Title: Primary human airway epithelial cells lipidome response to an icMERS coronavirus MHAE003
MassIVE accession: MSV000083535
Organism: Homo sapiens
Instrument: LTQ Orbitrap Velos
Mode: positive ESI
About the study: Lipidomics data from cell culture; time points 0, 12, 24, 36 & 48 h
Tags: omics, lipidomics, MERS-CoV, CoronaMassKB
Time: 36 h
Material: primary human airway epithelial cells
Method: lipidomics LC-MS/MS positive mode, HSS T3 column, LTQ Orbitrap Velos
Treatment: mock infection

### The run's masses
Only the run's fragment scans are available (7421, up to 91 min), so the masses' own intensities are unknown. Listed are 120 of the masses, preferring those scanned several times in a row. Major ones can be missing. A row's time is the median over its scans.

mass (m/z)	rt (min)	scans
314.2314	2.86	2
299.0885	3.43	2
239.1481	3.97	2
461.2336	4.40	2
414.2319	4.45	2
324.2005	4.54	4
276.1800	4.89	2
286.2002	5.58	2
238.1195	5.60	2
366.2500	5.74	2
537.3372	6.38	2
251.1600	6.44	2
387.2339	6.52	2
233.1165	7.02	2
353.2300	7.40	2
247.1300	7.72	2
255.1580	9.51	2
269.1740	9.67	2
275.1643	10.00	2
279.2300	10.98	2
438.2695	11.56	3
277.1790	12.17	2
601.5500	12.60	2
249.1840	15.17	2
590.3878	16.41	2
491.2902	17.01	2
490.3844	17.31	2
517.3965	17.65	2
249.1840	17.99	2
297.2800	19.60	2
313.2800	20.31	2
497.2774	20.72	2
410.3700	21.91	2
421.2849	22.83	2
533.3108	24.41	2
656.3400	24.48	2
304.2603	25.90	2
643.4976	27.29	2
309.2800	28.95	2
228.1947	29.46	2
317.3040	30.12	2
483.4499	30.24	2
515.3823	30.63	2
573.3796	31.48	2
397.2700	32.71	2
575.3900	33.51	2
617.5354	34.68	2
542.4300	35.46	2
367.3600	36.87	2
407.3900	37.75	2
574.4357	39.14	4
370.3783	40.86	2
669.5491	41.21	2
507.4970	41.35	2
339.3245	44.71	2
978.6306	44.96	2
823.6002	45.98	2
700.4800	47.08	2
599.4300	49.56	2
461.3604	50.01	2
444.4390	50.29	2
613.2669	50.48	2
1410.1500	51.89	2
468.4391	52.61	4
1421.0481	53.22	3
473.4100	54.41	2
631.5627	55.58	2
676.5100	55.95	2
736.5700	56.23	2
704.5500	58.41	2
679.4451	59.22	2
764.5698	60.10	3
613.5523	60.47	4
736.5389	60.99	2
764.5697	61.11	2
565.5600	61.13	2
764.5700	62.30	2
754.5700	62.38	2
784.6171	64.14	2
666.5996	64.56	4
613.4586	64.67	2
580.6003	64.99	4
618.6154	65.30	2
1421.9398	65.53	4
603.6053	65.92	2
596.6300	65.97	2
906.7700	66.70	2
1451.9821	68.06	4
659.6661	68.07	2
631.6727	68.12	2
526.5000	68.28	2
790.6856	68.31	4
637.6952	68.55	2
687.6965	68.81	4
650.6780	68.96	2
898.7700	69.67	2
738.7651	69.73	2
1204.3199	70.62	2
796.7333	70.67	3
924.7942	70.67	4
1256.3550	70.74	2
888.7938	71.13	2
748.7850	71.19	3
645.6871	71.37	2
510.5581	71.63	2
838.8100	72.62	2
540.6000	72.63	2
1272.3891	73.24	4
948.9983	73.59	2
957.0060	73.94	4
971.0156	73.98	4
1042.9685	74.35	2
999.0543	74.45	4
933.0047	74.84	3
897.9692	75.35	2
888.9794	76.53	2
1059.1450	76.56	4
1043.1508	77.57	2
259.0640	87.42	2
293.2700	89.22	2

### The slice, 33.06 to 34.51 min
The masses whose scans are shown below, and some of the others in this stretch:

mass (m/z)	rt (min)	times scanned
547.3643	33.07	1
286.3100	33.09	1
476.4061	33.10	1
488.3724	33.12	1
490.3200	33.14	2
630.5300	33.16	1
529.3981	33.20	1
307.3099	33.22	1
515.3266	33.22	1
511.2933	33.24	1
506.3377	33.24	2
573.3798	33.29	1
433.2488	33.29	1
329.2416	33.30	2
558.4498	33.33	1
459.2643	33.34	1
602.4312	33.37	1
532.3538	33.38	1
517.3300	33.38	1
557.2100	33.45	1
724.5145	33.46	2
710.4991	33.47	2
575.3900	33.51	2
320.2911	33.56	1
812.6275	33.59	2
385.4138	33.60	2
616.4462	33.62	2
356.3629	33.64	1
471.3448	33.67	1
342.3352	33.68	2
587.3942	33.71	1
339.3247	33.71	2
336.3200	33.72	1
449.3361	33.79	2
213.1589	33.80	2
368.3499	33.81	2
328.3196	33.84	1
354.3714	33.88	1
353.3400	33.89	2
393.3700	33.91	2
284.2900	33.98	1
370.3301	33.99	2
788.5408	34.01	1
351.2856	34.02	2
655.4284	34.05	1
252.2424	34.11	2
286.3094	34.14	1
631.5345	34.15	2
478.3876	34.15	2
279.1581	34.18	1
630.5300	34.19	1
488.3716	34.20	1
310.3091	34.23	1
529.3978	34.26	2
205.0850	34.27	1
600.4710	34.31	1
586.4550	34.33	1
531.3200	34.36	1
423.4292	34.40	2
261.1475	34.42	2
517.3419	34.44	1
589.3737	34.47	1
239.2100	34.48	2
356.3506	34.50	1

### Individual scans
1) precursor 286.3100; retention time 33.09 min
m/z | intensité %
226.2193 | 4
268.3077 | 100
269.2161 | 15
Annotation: Best ion formula, uncertain: C18H40NO+. A better scan would help confirm this.

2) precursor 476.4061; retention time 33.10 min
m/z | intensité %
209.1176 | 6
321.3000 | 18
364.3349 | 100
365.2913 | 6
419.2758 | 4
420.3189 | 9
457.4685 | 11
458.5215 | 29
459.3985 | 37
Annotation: Best ion formula, uncertain: C30H54NO3+.
Fragment ions:
  209.1176: C12H17O3+

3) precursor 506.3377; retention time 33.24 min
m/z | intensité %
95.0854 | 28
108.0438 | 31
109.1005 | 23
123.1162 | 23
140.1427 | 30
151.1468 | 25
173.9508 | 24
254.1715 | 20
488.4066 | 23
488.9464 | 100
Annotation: Small ions: 140.1427 C9H18N+, 123.1162 C9H15+, 109.1005 C8H13+, 95.0854 C7H11+. No formula scored well. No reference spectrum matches.

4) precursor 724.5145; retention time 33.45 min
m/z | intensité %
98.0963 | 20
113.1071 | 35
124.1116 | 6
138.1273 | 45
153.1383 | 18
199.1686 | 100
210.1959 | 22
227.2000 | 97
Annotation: Small ions: 153.1383 C9H17N2+, 138.1273 C9H16N+, 124.1116 C8H14N+, 113.1071 C6H13N2+, 98.0963 C6H12N+. No formula scored well. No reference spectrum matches.

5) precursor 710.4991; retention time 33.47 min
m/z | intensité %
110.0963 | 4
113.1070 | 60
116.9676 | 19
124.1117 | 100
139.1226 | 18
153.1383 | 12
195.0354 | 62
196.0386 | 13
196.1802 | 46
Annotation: Small ions: 153.1383 C9H17N2+, 139.1226 C8H15N2+, 124.1117 C8H14N+, 113.1070 C6H13N2+. No formula scored well. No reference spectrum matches.

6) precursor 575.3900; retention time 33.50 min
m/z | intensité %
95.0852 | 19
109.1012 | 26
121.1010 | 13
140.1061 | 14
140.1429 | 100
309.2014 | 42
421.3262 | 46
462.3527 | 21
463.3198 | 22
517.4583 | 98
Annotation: Small ions: 140.1429 C9H18N+, 121.1010 C9H13+, 109.1012 C8H13+, 95.0852 C7H11+. No formula scored well. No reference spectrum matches.

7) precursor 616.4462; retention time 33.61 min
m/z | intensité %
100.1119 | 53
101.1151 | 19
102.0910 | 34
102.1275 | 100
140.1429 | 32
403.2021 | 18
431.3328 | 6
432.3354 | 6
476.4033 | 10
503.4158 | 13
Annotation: Small ions: 140.1429 C9H18N+, 102.1275 C6H16N+, 100.1119 C6H14N+. No formula scored well. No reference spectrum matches.

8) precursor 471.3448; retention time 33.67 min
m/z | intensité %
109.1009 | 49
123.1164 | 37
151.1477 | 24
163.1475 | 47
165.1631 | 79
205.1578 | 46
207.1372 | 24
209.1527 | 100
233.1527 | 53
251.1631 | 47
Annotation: Ion C30H47O4+, likely [M+H]+ of C30H46O4; structure open.
Fragment ions:
  109.1009: C8H13+
  123.1164: C9H15+
  151.1477: C11H19+
  163.1475: C12H19+
  165.1631: C12H21+
  205.1578: C14H21O+
  207.1372: C13H19O2+
  209.1527: C13H21O2+
  233.1527: C15H21O2+
  251.1631: C15H23O3+

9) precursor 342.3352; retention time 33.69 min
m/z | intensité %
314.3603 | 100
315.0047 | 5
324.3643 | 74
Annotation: The ion is C21H44NO2+. A better scan would help confirm this. Much of the strong signal is not assigned to this ion.

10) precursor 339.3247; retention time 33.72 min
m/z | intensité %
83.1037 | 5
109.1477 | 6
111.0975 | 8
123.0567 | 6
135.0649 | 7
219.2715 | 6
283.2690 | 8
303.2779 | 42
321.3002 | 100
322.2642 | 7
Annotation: Best ion formula, uncertain: C22H43O2+. Much of the strong signal is not assigned to this ion.

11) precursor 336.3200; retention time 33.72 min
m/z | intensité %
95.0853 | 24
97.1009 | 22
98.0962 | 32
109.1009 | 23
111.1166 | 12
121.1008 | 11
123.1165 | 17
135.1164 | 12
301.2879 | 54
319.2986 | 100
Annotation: Small ions: 135.1164 C10H15+, 123.1165 C9H15+, 121.1008 C9H13+, 111.1166 C8H15+, 109.1009 C8H13+, 98.0962 C6H12N+, 97.1009 C7H13+, 95.0853 C7H11+. No formula scored well. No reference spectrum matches.

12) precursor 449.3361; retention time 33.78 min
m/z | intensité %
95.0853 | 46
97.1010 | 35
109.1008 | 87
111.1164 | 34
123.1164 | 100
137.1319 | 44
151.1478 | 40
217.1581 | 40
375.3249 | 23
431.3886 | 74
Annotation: Small ions: 151.1478 C11H19+, 137.1319 C10H17+, 123.1164 C9H15+, 111.1164 C8H15+, 109.1008 C8H13+, 97.1010 C7H13+, 95.0853 C7H11+. No formula scored well. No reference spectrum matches.

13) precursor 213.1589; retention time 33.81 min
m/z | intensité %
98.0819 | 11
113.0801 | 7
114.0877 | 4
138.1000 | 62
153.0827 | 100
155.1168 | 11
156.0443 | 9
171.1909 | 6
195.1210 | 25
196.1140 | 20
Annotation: The ion is C11H21N2O2+. A better scan would help confirm this. Much of the strong signal is not assigned to this ion.

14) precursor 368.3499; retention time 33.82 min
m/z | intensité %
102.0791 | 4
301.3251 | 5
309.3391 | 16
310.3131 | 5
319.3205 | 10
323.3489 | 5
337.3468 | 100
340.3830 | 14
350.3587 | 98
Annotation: Best ion formula, uncertain: C23H46NO2+.

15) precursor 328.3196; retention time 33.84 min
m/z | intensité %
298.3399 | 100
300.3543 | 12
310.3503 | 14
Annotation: The ion is C20H42NO2+. Much of the strong signal is not assigned to this ion.

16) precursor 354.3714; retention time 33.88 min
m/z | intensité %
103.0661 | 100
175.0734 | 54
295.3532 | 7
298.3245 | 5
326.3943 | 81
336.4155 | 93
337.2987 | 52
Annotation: Best ion formula, uncertain: C23H48NO+. A better scan would help confirm this. Much of the strong signal is not assigned to this ion.

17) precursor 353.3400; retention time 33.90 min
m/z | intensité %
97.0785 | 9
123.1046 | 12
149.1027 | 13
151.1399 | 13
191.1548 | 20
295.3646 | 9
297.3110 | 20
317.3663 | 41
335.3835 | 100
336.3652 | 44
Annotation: The ion is C23H45O2+. A better scan would help confirm this. Much of the strong signal is not assigned to this ion.

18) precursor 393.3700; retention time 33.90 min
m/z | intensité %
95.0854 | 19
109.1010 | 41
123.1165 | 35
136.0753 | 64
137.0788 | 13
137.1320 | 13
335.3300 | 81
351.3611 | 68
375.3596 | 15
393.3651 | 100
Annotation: Losses from the precursor: H2O to 375.3596, C2H2O to 351.3611. Small ions: 137.1320 C10H17+, 123.1165 C9H15+, 109.1010 C8H13+, 95.0854 C7H11+. No formula scored well. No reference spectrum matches.

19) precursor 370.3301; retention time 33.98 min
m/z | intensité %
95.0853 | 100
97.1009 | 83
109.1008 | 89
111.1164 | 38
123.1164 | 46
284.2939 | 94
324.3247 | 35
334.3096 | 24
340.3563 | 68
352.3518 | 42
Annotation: Ion C22H44NO3+, likely [M+H]+ of C22H43NO3; structure open.
Fragment ions:
  95.0853: C7H11+
  97.1009: C7H13+
  109.1008: C8H13+
  111.1164: C8H15+
  123.1164: C9H15+
  284.2939: C18H38NO+ loss of C4H6O2
  324.3247: C21H42NO+ loss of CH2O2
  334.3096: C22H40NO+ loss of 2 H2O

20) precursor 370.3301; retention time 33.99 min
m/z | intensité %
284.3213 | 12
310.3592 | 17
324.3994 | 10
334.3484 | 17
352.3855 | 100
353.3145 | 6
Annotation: Best ion formula, uncertain: C22H44NO3+. Much of the strong signal is not assigned to this ion.

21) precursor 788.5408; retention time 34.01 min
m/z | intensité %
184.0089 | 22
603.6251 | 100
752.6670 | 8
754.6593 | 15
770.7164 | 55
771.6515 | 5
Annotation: Best ion formula, uncertain: C42H79NO10P+. Much of the strong signal is not assigned to this ion.

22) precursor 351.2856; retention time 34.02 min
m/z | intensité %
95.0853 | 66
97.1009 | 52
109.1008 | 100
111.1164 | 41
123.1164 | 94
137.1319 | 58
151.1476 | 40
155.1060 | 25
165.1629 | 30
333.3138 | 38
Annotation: Small ions: 151.1476 C11H19+, 137.1319 C10H17+, 123.1164 C9H15+, 111.1164 C8H15+, 109.1008 C8H13+, 97.1009 C7H13+, 95.0853 C7H11+. Candidate ion formulas, none certain: C22H39O3+, score 0.35. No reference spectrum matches. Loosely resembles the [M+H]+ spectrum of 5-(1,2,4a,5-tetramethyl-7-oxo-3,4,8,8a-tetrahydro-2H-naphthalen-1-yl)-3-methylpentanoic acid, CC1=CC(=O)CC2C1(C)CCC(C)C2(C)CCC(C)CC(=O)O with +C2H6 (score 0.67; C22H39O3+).

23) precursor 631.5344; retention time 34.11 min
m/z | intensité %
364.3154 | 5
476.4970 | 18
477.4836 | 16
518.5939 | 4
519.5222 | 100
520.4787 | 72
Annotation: Reads as inorganic or metal-containing ion. A better scan would help confirm this.

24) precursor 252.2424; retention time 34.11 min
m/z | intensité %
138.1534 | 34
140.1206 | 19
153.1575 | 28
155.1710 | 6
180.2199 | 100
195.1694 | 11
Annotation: The ion is C15H30N3+. A better scan would help confirm this. Much of the strong signal is not assigned to this ion.

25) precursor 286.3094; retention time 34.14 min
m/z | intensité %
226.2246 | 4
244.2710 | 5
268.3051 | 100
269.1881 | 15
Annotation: Best ion formula, uncertain: C18H40NO+. Much of the strong signal is not assigned to this ion.

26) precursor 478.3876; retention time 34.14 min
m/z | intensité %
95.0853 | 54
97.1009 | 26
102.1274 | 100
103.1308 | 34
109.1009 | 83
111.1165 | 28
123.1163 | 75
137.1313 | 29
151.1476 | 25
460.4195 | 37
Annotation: Best ion formula, uncertain: C29H52NO4+.
Fragment ions:
  95.0853: C7H11+
  97.1009: C7H13+
  102.1274: C6H16N+
  109.1009: C8H13+
  111.1165: C8H15+
  123.1163: C9H15+
  137.1313: C10H17+
  151.1476: C11H19+

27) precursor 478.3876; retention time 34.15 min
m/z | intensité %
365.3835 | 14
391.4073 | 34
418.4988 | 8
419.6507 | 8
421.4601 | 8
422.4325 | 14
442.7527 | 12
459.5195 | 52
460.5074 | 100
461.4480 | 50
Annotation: Best ion formula, uncertain: C29H52NO4+. A better scan would help confirm this. Much of the strong signal is not assigned to this ion.

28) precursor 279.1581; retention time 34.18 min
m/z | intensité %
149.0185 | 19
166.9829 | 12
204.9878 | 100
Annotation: Best ion formula, uncertain: C16H23O4+. A better scan would help confirm this. Much of the strong signal is not assigned to this ion.

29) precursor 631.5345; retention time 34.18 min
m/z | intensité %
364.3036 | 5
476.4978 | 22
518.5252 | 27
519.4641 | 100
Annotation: Reads as inorganic or metal-containing ion. A better scan would help confirm this.

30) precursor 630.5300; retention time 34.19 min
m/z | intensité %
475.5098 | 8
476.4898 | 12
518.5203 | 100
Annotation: Reads as inorganic or metal-containing ion. A better scan would help confirm this.

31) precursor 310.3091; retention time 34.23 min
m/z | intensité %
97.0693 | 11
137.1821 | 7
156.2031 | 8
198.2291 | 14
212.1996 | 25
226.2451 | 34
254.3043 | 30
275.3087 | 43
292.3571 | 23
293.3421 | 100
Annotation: Best ion formula, uncertain: C20H40NO+. Much of the strong signal is not assigned to this ion.

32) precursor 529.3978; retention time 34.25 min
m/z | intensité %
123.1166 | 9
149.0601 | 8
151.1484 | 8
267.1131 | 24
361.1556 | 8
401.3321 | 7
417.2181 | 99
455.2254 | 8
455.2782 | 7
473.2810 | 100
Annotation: The ion is C32H53N2O4+. Another ion of the same compound would help confirm this. Much of the strong signal is not assigned to this ion.

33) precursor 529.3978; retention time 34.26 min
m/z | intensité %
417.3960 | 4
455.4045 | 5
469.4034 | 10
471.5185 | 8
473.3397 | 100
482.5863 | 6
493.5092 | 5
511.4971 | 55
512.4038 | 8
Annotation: The ion is C32H53N2O4+. Another ion of the same compound would help confirm this.

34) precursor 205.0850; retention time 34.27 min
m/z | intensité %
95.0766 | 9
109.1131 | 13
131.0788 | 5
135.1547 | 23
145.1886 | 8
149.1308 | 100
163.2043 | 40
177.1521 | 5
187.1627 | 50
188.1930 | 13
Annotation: Best ion formula, uncertain: C12H13O3+. A better scan would help confirm this. Much of the strong signal is not assigned to this ion.

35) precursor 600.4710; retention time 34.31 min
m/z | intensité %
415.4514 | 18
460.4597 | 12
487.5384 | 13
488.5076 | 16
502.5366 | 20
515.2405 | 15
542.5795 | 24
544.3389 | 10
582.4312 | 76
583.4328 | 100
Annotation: Best ion formula, uncertain: C34H67NO5P+. A better scan would help confirm this.

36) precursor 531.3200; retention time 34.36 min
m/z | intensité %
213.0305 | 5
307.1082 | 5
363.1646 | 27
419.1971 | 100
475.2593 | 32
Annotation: Best ion formula, uncertain: C31H48O5P+.
Fragment ions:
  213.0305: C9H10O4P+
  307.1082: C16H20O4P+
  419.1971: C23H32O5P+
  475.2593: C27H40O5P+ loss of C4H8

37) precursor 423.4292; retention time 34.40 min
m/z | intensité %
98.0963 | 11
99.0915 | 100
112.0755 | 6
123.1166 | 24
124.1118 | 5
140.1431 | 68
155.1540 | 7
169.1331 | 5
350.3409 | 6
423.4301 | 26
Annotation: Tentatively N-(2,2,6,6-tetramethylpiperidin-4-yl)octadecanamide, CCCCCCCCCCCCCCCCCC(=O)NC1CC(C)(C)NC(C)(C)C1 or a related isomer (C27H54N2O, [M+H]+).
Fragment ions:
  98.0963: C6H12N+
  99.0915: C5H11N2+
  112.0755: C6H10NO+
  123.1166: C9H15+
  124.1118: C8H14N+
  140.1431: C9H18N+
  155.1540: C9H19N2+
  169.1331: C9H17N2O+
  350.3409: C23H44NO+ loss of C4H11N
  423.4301: C27H55N2O+ (precursor)

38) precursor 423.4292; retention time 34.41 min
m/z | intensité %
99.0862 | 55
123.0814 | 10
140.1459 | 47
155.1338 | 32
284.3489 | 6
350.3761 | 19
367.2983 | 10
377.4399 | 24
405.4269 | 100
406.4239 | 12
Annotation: Best ion formula, uncertain: C27H55N2O+. A better scan would help confirm this. Much of the strong signal is not assigned to this ion.

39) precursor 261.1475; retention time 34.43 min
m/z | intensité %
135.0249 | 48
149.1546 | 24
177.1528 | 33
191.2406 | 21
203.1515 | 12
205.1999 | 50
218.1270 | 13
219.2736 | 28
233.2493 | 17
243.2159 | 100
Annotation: The ion is C16H21O3+. A better scan would help confirm this. Much of the strong signal is not assigned to this ion.

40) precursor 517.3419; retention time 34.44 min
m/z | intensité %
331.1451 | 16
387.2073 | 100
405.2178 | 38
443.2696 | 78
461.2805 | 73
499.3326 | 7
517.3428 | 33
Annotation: Losses from the precursor: C4H8 to 461.2805. Candidate ion formulas, none certain: C31H50O4P+, score 0.46; C33H45N2O3+, score 0.17. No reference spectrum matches.

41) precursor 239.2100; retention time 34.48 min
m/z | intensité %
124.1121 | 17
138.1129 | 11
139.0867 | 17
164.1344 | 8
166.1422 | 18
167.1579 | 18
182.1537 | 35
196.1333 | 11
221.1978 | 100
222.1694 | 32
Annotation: The ion is C14H27N2O+. A better scan would help confirm this.

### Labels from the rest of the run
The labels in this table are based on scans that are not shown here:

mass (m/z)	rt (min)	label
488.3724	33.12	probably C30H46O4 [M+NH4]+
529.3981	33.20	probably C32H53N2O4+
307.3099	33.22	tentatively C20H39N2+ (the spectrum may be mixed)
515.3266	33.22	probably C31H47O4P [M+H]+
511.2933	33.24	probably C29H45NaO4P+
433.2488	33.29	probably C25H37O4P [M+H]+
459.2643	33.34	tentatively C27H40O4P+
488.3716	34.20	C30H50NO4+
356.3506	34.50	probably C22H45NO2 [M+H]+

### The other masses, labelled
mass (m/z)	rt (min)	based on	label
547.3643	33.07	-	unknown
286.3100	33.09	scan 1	tentatively C18H40NO+
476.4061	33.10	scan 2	tentatively C30H54NO3+
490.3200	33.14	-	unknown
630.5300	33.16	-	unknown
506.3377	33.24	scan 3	unknown
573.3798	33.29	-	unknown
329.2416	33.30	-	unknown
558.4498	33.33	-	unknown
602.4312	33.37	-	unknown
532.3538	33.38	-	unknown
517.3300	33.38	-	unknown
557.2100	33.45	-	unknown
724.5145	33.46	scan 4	unknown
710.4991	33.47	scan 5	unknown
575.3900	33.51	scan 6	unknown
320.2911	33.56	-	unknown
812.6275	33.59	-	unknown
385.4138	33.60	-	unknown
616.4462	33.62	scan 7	unknown
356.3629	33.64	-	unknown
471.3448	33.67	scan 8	probably C30H46O4 [M+H]+
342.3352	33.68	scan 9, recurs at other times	probably C21H44NO2+ (the spectrum may be mixed) (perhaps background, or a peak's tail)
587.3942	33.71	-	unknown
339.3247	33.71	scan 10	tentatively C22H43O2+ (the spectrum may be mixed)
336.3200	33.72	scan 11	unknown
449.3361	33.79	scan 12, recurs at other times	unknown (perhaps background, or a peak's tail)
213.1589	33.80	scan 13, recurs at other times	probably C11H21N2O2+ (the spectrum may be mixed) (perhaps background, or a peak's tail)
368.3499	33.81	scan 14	tentatively C23H46NO2+
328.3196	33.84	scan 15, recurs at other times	probably C20H42NO2+ (the spectrum may be mixed) (perhaps background, or a peak's tail)
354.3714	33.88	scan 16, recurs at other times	tentatively C23H48NO+ (the spectrum may be mixed) (perhaps background, or a peak's tail)
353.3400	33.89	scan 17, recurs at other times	probably C23H45O2+ (the spectrum may be mixed) (perhaps background, or a peak's tail)
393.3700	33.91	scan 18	unknown
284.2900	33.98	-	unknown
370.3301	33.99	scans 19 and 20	probably C22H43NO3 [M+H]+
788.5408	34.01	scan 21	tentatively C42H79NO10P+ (the spectrum may be mixed)
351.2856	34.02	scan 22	unknown
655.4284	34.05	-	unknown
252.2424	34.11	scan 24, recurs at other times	probably C15H30N3+ (the spectrum may be mixed) (perhaps background, or a peak's tail)
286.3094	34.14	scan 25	tentatively C18H40NO+ (the spectrum may be mixed)
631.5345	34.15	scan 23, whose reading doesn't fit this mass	unknown
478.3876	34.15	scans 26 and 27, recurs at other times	tentatively C29H52NO4+ (perhaps background, or a peak's tail)
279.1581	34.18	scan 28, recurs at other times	tentatively C16H23O4+ (the spectrum may be mixed) (perhaps background, or a peak's tail)
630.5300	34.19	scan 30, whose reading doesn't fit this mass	unknown
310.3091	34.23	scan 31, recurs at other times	tentatively C20H40NO+ (the spectrum may be mixed) (perhaps background, or a peak's tail)
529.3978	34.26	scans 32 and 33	probably C32H53N2O4+ (the spectrum may be mixed)
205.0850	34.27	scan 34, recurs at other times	tentatively C12H13O3+ (the spectrum may be mixed) (perhaps background, or a peak's tail)
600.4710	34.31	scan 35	tentatively C34H67NO5P+
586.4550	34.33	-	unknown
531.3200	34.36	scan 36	tentatively C31H48O5P+
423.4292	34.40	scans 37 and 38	tentatively N-(2,2,6,6-tetramethylpiperidin-4-yl)octadecanamide or an isomer, C27H54N2O [M+H]+, usually a lab contaminant
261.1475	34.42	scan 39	probably C16H21O3+ (the spectrum may be mixed)
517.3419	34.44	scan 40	unknown
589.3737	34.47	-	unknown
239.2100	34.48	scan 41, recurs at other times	probably C14H27N2O+ (perhaps background, or a peak's tail)